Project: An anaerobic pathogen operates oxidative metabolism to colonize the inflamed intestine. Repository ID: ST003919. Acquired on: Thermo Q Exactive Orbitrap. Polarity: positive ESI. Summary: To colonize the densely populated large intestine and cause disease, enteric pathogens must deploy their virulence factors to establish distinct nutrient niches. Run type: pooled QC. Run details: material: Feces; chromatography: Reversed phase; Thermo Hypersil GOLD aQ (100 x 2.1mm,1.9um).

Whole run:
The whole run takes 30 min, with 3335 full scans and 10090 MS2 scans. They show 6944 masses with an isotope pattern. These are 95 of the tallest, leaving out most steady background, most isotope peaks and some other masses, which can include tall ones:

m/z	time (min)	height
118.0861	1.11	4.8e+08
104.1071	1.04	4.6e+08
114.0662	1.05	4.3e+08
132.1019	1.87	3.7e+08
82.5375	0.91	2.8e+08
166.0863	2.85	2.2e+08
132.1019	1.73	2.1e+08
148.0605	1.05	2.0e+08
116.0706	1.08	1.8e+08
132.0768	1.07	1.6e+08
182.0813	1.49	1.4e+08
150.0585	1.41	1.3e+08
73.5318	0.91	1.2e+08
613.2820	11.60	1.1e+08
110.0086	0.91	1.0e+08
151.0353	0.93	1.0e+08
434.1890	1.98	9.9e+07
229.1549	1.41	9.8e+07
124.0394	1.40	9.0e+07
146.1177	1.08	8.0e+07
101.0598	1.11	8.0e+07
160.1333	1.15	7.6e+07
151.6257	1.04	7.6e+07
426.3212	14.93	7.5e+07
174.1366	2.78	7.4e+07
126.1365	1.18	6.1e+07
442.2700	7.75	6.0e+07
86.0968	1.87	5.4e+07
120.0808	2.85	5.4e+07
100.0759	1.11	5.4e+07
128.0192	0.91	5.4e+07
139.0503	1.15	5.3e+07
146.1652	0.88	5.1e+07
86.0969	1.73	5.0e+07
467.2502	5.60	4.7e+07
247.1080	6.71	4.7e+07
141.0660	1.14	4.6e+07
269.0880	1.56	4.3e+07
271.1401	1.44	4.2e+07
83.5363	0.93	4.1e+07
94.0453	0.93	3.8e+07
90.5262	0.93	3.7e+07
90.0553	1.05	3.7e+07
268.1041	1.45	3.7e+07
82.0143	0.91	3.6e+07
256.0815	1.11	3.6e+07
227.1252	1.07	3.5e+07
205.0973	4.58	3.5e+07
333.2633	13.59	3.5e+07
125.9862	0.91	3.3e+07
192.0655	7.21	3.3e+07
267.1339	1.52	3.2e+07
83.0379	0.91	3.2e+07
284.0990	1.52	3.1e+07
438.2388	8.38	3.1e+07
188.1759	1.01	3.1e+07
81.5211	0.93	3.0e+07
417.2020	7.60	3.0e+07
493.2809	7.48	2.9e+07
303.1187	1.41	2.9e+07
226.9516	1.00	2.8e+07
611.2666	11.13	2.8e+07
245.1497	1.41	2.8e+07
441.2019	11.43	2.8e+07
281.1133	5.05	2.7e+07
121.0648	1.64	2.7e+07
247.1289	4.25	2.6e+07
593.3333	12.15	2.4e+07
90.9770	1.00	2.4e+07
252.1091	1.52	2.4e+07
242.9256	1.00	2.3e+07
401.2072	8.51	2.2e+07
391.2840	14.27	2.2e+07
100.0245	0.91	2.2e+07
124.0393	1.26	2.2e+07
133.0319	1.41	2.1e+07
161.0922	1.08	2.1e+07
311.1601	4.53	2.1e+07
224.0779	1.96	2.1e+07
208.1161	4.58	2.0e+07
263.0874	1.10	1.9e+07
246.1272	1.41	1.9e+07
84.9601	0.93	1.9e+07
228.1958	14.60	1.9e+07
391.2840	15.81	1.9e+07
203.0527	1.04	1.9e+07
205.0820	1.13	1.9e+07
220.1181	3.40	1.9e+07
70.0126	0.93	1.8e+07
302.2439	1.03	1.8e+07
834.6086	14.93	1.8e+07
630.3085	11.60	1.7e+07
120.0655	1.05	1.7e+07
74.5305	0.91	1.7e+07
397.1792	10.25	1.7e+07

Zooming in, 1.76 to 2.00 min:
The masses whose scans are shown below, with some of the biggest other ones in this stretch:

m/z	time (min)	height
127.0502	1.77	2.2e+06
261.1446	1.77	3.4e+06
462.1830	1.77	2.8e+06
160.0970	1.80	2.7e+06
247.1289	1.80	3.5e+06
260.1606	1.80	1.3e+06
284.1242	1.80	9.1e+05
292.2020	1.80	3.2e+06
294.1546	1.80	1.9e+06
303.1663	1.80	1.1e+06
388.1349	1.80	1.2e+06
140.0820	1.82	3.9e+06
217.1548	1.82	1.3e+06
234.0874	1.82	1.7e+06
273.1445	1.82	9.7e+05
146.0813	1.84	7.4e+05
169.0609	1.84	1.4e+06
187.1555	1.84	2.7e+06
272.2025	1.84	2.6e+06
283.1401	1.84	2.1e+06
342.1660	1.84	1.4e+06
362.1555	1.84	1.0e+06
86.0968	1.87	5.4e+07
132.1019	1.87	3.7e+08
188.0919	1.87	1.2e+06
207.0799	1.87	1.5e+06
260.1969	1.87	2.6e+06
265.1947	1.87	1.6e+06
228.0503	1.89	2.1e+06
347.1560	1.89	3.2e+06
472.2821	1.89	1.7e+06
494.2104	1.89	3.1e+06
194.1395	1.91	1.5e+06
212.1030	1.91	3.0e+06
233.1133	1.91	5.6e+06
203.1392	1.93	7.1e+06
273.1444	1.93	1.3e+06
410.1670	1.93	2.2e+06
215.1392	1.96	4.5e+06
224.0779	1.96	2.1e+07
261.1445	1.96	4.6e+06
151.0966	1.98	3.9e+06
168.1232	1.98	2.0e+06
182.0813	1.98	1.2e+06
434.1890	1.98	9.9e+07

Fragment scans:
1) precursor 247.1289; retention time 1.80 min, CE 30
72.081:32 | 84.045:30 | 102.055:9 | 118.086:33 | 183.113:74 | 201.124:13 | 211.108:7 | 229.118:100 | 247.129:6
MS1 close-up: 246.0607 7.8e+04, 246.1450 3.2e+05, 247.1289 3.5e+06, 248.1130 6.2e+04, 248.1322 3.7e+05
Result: Tentatively H-glu-val-oh, CC(C)C(NC(=O)C(N)CCC(=O)O)C(=O)O or a related isomer (C10H18N2O5, [M+H]+). Class: Carboxylic acids and derivatives.
Assigned peaks: 247.129 C10H19N2O5+ precursor; 229.118 C10H17N2O4+; 211.108 C10H15N2O3+; 201.124 C9H17N2O3+; 183.113 C9H15N2O2+; 118.086 C5H12NO2+; 102.055 C4H8NO2+; 84.045 C4H6NO+; 72.081 C4H10N+

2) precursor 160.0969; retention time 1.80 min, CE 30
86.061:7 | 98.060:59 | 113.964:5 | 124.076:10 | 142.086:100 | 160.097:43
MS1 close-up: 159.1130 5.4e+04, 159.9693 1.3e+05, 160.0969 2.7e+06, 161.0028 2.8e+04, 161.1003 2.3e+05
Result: Ion C7H14NO3+, likely [M+H]+ of C7H13NO3; structure open. Class: Pyrrolidines.
Assigned peaks: 160.097 C7H14NO3+ precursor; 142.086 C7H12NO2+; 124.076 C7H10NO+; 98.060 C5H8NO+; 86.061 C4H8NO+
Structure candidates for C7H13NO3 [M+H]+, most likely first: 1-(2,3-dihydroxypropyl)pyrrolidin-2-one, O=C1CCCN1CC(O)CO (in silico) 0.17; other 0.83

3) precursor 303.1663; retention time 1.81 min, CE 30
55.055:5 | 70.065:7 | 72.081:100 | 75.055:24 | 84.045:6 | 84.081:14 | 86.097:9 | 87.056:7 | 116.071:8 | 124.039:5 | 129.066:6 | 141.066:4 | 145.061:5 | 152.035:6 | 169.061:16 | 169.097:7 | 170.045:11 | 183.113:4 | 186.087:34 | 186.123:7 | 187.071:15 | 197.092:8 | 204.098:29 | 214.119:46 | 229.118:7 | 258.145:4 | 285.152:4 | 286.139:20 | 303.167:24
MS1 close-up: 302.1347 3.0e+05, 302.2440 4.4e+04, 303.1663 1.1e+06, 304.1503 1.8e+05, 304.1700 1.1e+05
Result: Ion C12H23N4O5+, likely [M+H]+ of C12H22N4O5; structure open.
Assigned peaks: 303.167 C12H23N4O5+ precursor; 286.139 C12H20N3O5+; 258.145 C11H20N3O4+; 229.118 C10H17N2O4+; 214.119 C9H16N3O3+; 204.098 C7H14N3O4+; 197.092 C9H13N2O3+; 187.071 C7H11N2O4+; 186.123 C8H16N3O2+; 186.087 C7H12N3O3+; 183.113 C9H15N2O2+; 170.045 C7H8NO4+; 169.097 C8H13N2O2+; 169.061 C7H9N2O3+; 152.035 C7H6NO3+; 145.061 C5H9N2O3+; 141.066 C6H9N2O2+; 129.066 C5H9N2O2+; 124.039 C6H6NO2+; 116.071 C5H10NO2+; 87.056 C3H7N2O+; 86.097 C5H12N+; 84.081 C5H10N+; 84.045 C4H6NO+; 75.055 C2H7N2O+; 72.081 C4H10N+; 70.065 C4H8N+; 55.055 C4H7+
Structure candidates for C12H22N4O5 [M+H]+, most likely first: Val-Asn-Ala, CC(NC(=O)C(CC(N)=O)NC(=O)C(N)C(C)C)C(=O)O 0.10; other 0.90

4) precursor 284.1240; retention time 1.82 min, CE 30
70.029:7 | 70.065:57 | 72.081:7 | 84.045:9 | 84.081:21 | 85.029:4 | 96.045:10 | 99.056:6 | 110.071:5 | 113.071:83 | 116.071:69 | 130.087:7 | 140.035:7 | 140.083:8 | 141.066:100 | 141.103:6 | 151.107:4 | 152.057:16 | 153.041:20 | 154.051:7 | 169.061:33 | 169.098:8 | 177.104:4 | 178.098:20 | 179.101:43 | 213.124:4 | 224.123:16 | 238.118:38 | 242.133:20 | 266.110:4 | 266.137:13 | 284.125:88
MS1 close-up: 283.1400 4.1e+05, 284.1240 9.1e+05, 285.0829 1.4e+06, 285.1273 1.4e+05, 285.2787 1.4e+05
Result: Ion C12H18N3O5+, likely [M+H]+ of C12H17N3O5; structure open.
Assigned peaks: 284.125 C12H18N3O5+ precursor; 238.118 C11H16N3O3+; 213.124 C10H17N2O3+; 178.098 C9H12N3O+; 169.098 C8H13N2O2+; 169.061 C7H9N2O3+; 141.103 C7H13N2O+; 141.066 C6H9N2O2+; 140.083 C6H10N3O+; 140.035 C6H6NO3+; 130.087 C6H12NO2+; 116.071 C5H10NO2+; 113.071 C5H9N2O+; 110.071 C5H8N3+; 99.056 C4H7N2O+; 96.045 C5H6NO+; 85.029 C4H5O2+; 84.081 C5H10N+; 84.045 C4H6NO+; 72.081 C4H10N+; 70.065 C4H8N+; 70.029 C3H4NO+

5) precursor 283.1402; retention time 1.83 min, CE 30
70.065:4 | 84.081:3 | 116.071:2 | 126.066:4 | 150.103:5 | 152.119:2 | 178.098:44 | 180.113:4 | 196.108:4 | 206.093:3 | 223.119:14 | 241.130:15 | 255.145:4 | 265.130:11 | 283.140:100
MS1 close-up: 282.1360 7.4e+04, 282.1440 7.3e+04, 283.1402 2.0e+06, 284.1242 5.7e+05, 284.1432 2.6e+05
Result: The ion is C12H19N4O4+. Class: Carboxylic acids and derivatives.
Assigned peaks: 283.140 C12H19N4O4+ precursor; 265.130 C12H17N4O3+; 255.145 C11H19N4O3+; 241.130 C10H17N4O3+; 223.119 C10H15N4O2+; 206.093 C10H12N3O2+; 196.108 C9H14N3O2+; 180.113 C9H14N3O+; 178.098 C9H12N3O+; 152.119 C8H14N3+; 150.103 C8H12N3+; 126.066 C5H8N3O+; 116.071 C5H10NO2+; 84.081 C5H10N+; 70.065 C4H8N+

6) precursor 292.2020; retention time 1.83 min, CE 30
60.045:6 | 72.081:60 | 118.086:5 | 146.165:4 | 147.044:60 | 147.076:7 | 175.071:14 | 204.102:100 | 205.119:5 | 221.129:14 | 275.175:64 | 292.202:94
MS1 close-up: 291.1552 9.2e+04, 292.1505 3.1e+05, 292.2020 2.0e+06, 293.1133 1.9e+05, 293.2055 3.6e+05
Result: Ion C16H26N3O2+, likely [M+H]+ of C16H25N3O2; structure open.
Assigned peaks: 292.202 C16H26N3O2+ precursor; 275.175 C16H23N2O2+; 221.129 C12H17N2O2+; 204.102 C12H14NO2+; 147.044 C9H7O2+; 146.165 C7H20N3+; 118.086 C5H12NO2+; 72.081 C4H10N+; 60.045 C2H6NO+
Structure candidates for C16H25N3O2 [M+H]+, most likely first: NCCCCNCCCNC(=O)C=Cc1ccc(O)cc1 (in silico) 0.19; p-Coumaroyl spermidine, NCCCNCCCCNC(=O)C=Cc1ccc(O)cc1 0.13; other 0.68

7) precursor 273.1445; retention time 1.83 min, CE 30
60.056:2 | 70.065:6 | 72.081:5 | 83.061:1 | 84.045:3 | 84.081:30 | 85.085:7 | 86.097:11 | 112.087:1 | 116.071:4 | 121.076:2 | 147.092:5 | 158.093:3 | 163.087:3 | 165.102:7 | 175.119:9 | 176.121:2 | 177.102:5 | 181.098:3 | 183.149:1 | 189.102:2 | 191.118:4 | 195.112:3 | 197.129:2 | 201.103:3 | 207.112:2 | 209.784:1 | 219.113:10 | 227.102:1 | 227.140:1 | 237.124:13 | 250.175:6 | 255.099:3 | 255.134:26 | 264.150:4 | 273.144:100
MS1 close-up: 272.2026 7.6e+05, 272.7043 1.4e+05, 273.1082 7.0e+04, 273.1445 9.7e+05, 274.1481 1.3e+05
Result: Ion C12H21N2O5+, likely [M+H]+ of C12H20N2O5; structure open. Class: Diazines.
Assigned peaks: 273.144 C12H21N2O5+ precursor; 255.134 C12H19N2O4+; 237.124 C12H17N2O3+; 227.140 C11H19N2O3+; 227.102 C10H15N2O4+; 219.113 C12H15N2O2+; 207.112 C11H15N2O2+; 201.103 C12H13N2O+; 197.129 C10H17N2O2+; 195.112 C10H15N2O2+; 191.118 C11H15N2O+; 189.102 C11H13N2O+; 183.149 C10H19N2O+; 181.098 C9H13N2O2+; 177.102 C10H13N2O+; 165.102 C9H13N2O+; 163.087 C9H11N2O+; 147.092 C9H11N2+; 121.076 C7H9N2+; 116.071 C5H10NO2+; 86.097 C5H12N+; 84.081 C5H10N+; 84.045 C4H6NO+; 83.061 C4H7N2+; 72.081 C4H10N+; 70.065 C4H8N+

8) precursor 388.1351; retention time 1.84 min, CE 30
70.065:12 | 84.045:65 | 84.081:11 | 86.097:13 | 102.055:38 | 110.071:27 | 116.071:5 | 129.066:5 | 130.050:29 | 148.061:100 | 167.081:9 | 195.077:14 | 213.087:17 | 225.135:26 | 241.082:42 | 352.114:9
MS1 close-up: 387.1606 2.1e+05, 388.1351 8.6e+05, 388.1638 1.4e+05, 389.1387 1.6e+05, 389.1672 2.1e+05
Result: Ion formula probably C15H22N3O9+.
Assigned peaks: 352.114 C15H18N3O7+; 241.082 C10H13N2O5+; 213.087 C9H13N2O4+; 195.077 C9H11N2O3+; 167.081 C8H11N2O2+; 148.061 C5H10NO4+; 130.050 C5H8NO3+; 129.066 C5H9N2O2+; 116.071 C5H10NO2+; 110.071 C5H8N3+; 102.055 C4H8NO2+; 86.097 C5H12N+; 84.081 C5H10N+; 84.045 C4H6NO+; 70.065 C4H8N+
Structure candidates for C15H21N3O9 [M+H]+, most likely first: O=C(O)CCC(NC(=O)C(CCC(=O)O)NC(=O)C1CCC(=O)N1)C(=O)O (in silico) 0.11; other 0.89

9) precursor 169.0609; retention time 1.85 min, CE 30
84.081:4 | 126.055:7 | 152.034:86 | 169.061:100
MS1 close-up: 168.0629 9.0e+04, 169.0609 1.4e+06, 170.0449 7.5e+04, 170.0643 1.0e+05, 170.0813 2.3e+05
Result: The ion is C7H9N2O3+.
Assigned peaks: 169.061 C7H9N2O3+ precursor; 152.034 C7H6NO3+; 126.055 C6H8NO2+

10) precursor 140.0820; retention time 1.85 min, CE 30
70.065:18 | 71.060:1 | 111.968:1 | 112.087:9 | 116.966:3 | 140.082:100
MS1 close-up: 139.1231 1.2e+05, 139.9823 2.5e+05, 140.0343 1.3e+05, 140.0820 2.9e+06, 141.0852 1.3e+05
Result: Ion C6H10N3O+, likely [M+H]+ of C6H9N3O; structure open.
Assigned peaks: 140.082 C6H10N3O+ precursor; 112.087 C5H10N3+; 71.060 C3H7N2+; 70.065 C4H8N+

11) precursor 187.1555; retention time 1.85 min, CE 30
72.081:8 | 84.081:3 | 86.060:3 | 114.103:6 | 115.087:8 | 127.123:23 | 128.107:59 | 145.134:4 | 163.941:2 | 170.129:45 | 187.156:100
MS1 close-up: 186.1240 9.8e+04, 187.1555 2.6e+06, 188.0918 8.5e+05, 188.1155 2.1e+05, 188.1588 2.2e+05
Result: Ion C8H19N4O+, likely [M+H]+ of C8H18N4O; structure open. Class: Carboxylic acids and derivatives.
Assigned peaks: 187.156 C8H19N4O+ precursor; 170.129 C8H16N3O+; 145.134 C7H17N2O+; 128.107 C7H14NO+; 127.123 C7H15N2+; 115.087 C5H11N2O+; 114.103 C5H12N3+; 86.060 C4H8NO+; 84.081 C5H10N+; 72.081 C4H10N+
Structure candidates for C8H18N4O [M+H]+, most likely first: C3:0 Agmatine, CCC(=O)NCCCCNC(=N)N 0.38; CC(=O)CNCCCCNC(=N)N 0.12; CCC(=O)NC(=N)NCCCCN (in silico) 0.04; other 0.46

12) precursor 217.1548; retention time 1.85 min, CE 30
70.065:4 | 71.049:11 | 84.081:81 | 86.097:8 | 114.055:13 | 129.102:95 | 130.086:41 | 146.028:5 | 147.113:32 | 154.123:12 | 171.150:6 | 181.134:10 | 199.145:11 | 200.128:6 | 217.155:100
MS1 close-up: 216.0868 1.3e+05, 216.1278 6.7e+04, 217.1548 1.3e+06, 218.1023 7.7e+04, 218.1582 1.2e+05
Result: Lys-C4:0, C10H20N2O3, [M+H]+, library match (level 2). SMILES CCCC(=O)NC(CCCCN)C(=O)O The spectrum does not separate it from C4:0 N-Acyl Lysine (CCCC(=O)NCCCCC(N)C(=O)O).
Assigned peaks: 217.155 C10H21N2O3+ precursor; 200.128 C10H18NO3+; 199.145 C10H19N2O2+; 181.134 C10H17N2O+; 154.123 C9H16NO+; 147.113 C6H15N2O2+; 130.086 C6H12NO2+; 129.102 C6H13N2O+; 86.097 C5H12N+; 84.081 C5H10N+; 71.049 C4H7O+; 70.065 C4H8N+

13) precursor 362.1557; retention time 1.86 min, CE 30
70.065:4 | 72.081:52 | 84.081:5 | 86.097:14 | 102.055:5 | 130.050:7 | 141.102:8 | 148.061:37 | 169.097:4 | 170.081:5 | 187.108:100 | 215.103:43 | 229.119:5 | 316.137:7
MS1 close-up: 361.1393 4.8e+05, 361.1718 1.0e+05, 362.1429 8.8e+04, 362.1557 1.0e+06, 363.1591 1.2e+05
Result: Ion C14H24N3O8+, likely [M+H]+ of C14H23N3O8; structure open.
Assigned peaks: 229.119 C10H17N2O4+; 215.103 C9H15N2O4+; 187.108 C8H15N2O3+; 170.081 C8H12NO3+; 169.097 C8H13N2O2+; 148.061 C5H10NO4+; 141.102 C7H13N2O+; 130.050 C5H8NO3+; 102.055 C4H8NO2+; 86.097 C5H12N+; 84.081 C5H10N+; 72.081 C4H10N+; 70.065 C4H8N+

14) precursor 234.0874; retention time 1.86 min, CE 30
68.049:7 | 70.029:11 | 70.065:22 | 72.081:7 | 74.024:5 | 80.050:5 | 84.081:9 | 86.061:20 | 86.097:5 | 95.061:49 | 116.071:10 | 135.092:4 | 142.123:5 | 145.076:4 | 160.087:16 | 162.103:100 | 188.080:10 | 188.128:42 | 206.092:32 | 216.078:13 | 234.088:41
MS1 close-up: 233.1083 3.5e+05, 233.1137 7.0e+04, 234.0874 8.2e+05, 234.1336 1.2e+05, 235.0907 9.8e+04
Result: Ion C11H12N3O3+, likely [M+H]+ of C11H11N3O3; structure open. Class: Carboxylic acids and derivatives.
Assigned peaks: 234.088 C11H12N3O3+ precursor; 206.092 C10H12N3O2+; 162.103 C9H12N3+; 160.087 C9H10N3+; 145.076 C9H9N2+; 135.092 C8H11N2+; 95.061 C5H7N2+; 86.061 C4H8NO+; 80.050 C5H6N+; 74.024 C2H4NO2+; 70.065 C4H8N+; 70.029 C3H4NO+; 68.049 C4H6N+
Structure candidates for C11H11N3O3 [M+H]+, most likely first: O=Cc1cccn1C(Cc1cnc[nH]1)C(=O)O (in silico) 0.19; other 0.81

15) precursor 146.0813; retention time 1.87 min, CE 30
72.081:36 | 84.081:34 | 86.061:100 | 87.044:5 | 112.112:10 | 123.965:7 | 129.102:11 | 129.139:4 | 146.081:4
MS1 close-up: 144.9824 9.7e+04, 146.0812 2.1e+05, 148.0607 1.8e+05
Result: Ion C6H12NO3+, likely [M+H]+ of C6H11NO3; structure open.
Assigned peaks: 146.081 C6H12NO3+ precursor; 87.044 C4H7O2+; 86.061 C4H8NO+; 84.081 C5H10N+; 72.081 C4H10N+
Structure candidates for C6H11NO3 [M+H]+, most likely first: 4-acetamidobutanoate, CC(=O)NCCCC(=O)O 0.36; other 0.64

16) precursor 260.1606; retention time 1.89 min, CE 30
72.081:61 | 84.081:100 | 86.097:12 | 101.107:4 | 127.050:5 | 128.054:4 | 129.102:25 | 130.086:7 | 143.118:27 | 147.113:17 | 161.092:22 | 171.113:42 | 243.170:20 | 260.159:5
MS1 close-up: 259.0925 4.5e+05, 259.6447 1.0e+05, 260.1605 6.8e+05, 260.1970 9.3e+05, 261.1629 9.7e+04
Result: Ion C11H22N3O4+, likely [M+H]+ of C11H21N3O4; structure open.
Assigned peaks: 260.159 C11H22N3O4+ precursor; 171.113 C8H15N2O2+; 161.092 C6H13N2O3+; 147.113 C6H15N2O2+; 143.118 C7H15N2O+; 130.086 C6H12NO2+; 129.102 C6H13N2O+; 127.050 C5H7N2O2+; 101.107 C5H13N2+; 86.097 C5H12N+; 84.081 C5H10N+; 72.081 C4H10N+

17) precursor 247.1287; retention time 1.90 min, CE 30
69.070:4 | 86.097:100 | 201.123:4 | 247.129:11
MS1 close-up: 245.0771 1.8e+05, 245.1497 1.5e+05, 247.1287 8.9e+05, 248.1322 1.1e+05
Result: Ion C10H19N2O5+, likely [M+H]+ of C10H18N2O5; structure open. Class: Carboxylic acids and derivatives.
Assigned peaks: 247.129 C10H19N2O5+ precursor; 201.123 C9H17N2O3+; 86.097 C5H12N+; 69.070 C5H9+
Structure candidates for C10H18N2O5 [M+H]+, most likely first: Ile-Asp, CCC(C)C(N)C(=O)NC(CC(=O)O)C(=O)O 0.46; Leu-Asp, CC(C)CC(N)C(=O)NC(CC(=O)O)C(=O)O 0.06; other 0.48

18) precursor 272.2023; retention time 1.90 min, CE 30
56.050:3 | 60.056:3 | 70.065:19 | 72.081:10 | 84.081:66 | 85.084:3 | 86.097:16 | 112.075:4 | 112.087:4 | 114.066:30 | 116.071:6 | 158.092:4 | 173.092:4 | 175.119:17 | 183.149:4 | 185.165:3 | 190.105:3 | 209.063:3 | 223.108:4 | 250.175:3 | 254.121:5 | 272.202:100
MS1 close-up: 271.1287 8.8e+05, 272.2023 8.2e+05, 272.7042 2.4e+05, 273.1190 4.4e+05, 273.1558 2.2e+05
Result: Small ions: 112.075 C6H10NO+, 86.097 C5H12N+, 84.081 C5H10N+, 72.081 C4H10N+, 70.065 C4H8N+. Possible markers: 86.097 (leucine or isoleucine immonium), 84.081 (lysine or pipecolate immonium), 70.065 (proline immonium).

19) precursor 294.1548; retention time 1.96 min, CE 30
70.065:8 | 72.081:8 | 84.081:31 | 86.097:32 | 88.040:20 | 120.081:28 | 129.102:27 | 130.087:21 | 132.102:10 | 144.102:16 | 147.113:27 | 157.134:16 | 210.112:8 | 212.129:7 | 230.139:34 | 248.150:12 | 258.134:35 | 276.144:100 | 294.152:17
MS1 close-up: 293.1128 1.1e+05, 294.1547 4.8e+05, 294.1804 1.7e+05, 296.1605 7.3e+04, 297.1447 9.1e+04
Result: Ion C12H24NO7+, likely [M+H]+ of C12H23NO7; structure open.
Assigned peaks: 294.152 C12H24NO7+ precursor; 276.144 C12H22NO6+; 258.134 C12H20NO5+; 248.150 C11H22NO5+; 230.139 C11H20NO4+; 212.129 C11H18NO3+; 210.112 C11H16NO3+; 144.102 C7H14NO2+; 132.102 C6H14NO2+; 130.087 C6H12NO2+; 120.081 C8H10N+; 88.040 C3H6NO2+; 86.097 C5H12N+; 84.081 C5H10N+; 72.081 C4H10N+; 70.065 C4H8N+
Structure candidates for C12H23NO7 [M+H]+, most likely first: CC(C)CC(NCC(=O)C(O)C(O)C(O)CO)C(=O)O 0.07; CC(C)CC(NC(C=O)C(O)C(O)C(O)CO)C(=O)O 0.05; other 0.88

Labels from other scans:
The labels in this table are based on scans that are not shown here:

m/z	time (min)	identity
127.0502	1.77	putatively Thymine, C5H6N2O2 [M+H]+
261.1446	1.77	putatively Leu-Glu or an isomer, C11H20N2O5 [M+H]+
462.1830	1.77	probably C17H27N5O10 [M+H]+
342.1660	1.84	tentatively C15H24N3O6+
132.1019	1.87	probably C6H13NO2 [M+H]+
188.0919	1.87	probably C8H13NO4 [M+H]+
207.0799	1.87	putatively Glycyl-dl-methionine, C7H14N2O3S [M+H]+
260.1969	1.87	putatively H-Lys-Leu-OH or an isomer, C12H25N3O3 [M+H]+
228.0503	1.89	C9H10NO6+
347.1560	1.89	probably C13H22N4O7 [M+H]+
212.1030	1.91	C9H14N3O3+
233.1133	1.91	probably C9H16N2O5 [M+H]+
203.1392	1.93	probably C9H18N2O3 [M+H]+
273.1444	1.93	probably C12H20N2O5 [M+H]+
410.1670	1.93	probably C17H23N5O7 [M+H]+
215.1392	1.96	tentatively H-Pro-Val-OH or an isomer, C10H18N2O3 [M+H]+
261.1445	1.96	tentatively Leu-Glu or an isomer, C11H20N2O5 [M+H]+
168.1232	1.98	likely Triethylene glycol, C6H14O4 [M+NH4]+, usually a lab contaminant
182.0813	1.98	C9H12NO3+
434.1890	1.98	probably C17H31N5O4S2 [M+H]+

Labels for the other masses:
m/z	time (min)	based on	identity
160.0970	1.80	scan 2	probably C7H13NO3 [M+H]+
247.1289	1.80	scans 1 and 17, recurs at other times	tentatively H-glu-val-oh or an isomer, C10H18N2O5 [M+H]+ (perhaps background, or a peak's tail)
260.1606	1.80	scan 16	probably C11H21N3O4 [M+H]+
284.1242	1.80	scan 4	probably C12H17N3O5 [M+H]+
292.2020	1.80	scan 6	probably C16H25N3O2 [M+H]+
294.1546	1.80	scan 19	probably C12H23NO7 [M+H]+
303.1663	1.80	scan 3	probably C12H22N4O5 [M+H]+
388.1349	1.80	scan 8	tentatively C15H22N3O9+
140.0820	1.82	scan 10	probably C6H9N3O [M+H]+
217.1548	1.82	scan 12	putatively Lys-C4:0 or an isomer, C10H20N2O3 [M+H]+
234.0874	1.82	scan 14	probably C11H11N3O3 [M+H]+
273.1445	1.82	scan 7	probably C12H20N2O5 [M+H]+
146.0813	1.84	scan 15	probably C6H11NO3 [M+H]+
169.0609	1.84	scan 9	C7H9N2O3+
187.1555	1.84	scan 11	probably C8H18N4O [M+H]+
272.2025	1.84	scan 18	no label
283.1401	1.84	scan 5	C12H19N4O4+
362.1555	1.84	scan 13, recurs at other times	probably C14H23N3O8 [M+H]+ (perhaps background, or a peak's tail)
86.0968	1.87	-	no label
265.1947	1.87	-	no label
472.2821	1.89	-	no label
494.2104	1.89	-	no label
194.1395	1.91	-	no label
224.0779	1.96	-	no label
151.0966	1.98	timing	probably [M+H]+ of the molecule that gives 168.1232 (likely Triethylene glycol), usually a lab contaminant

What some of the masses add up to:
- At 1.98 min, 2 masses probably come from one molecule, likely Triethylene glycol (C6H14O4), usually a lab contaminant: 168.1232 [M+NH4]+ and 151.0966 [M+H]+.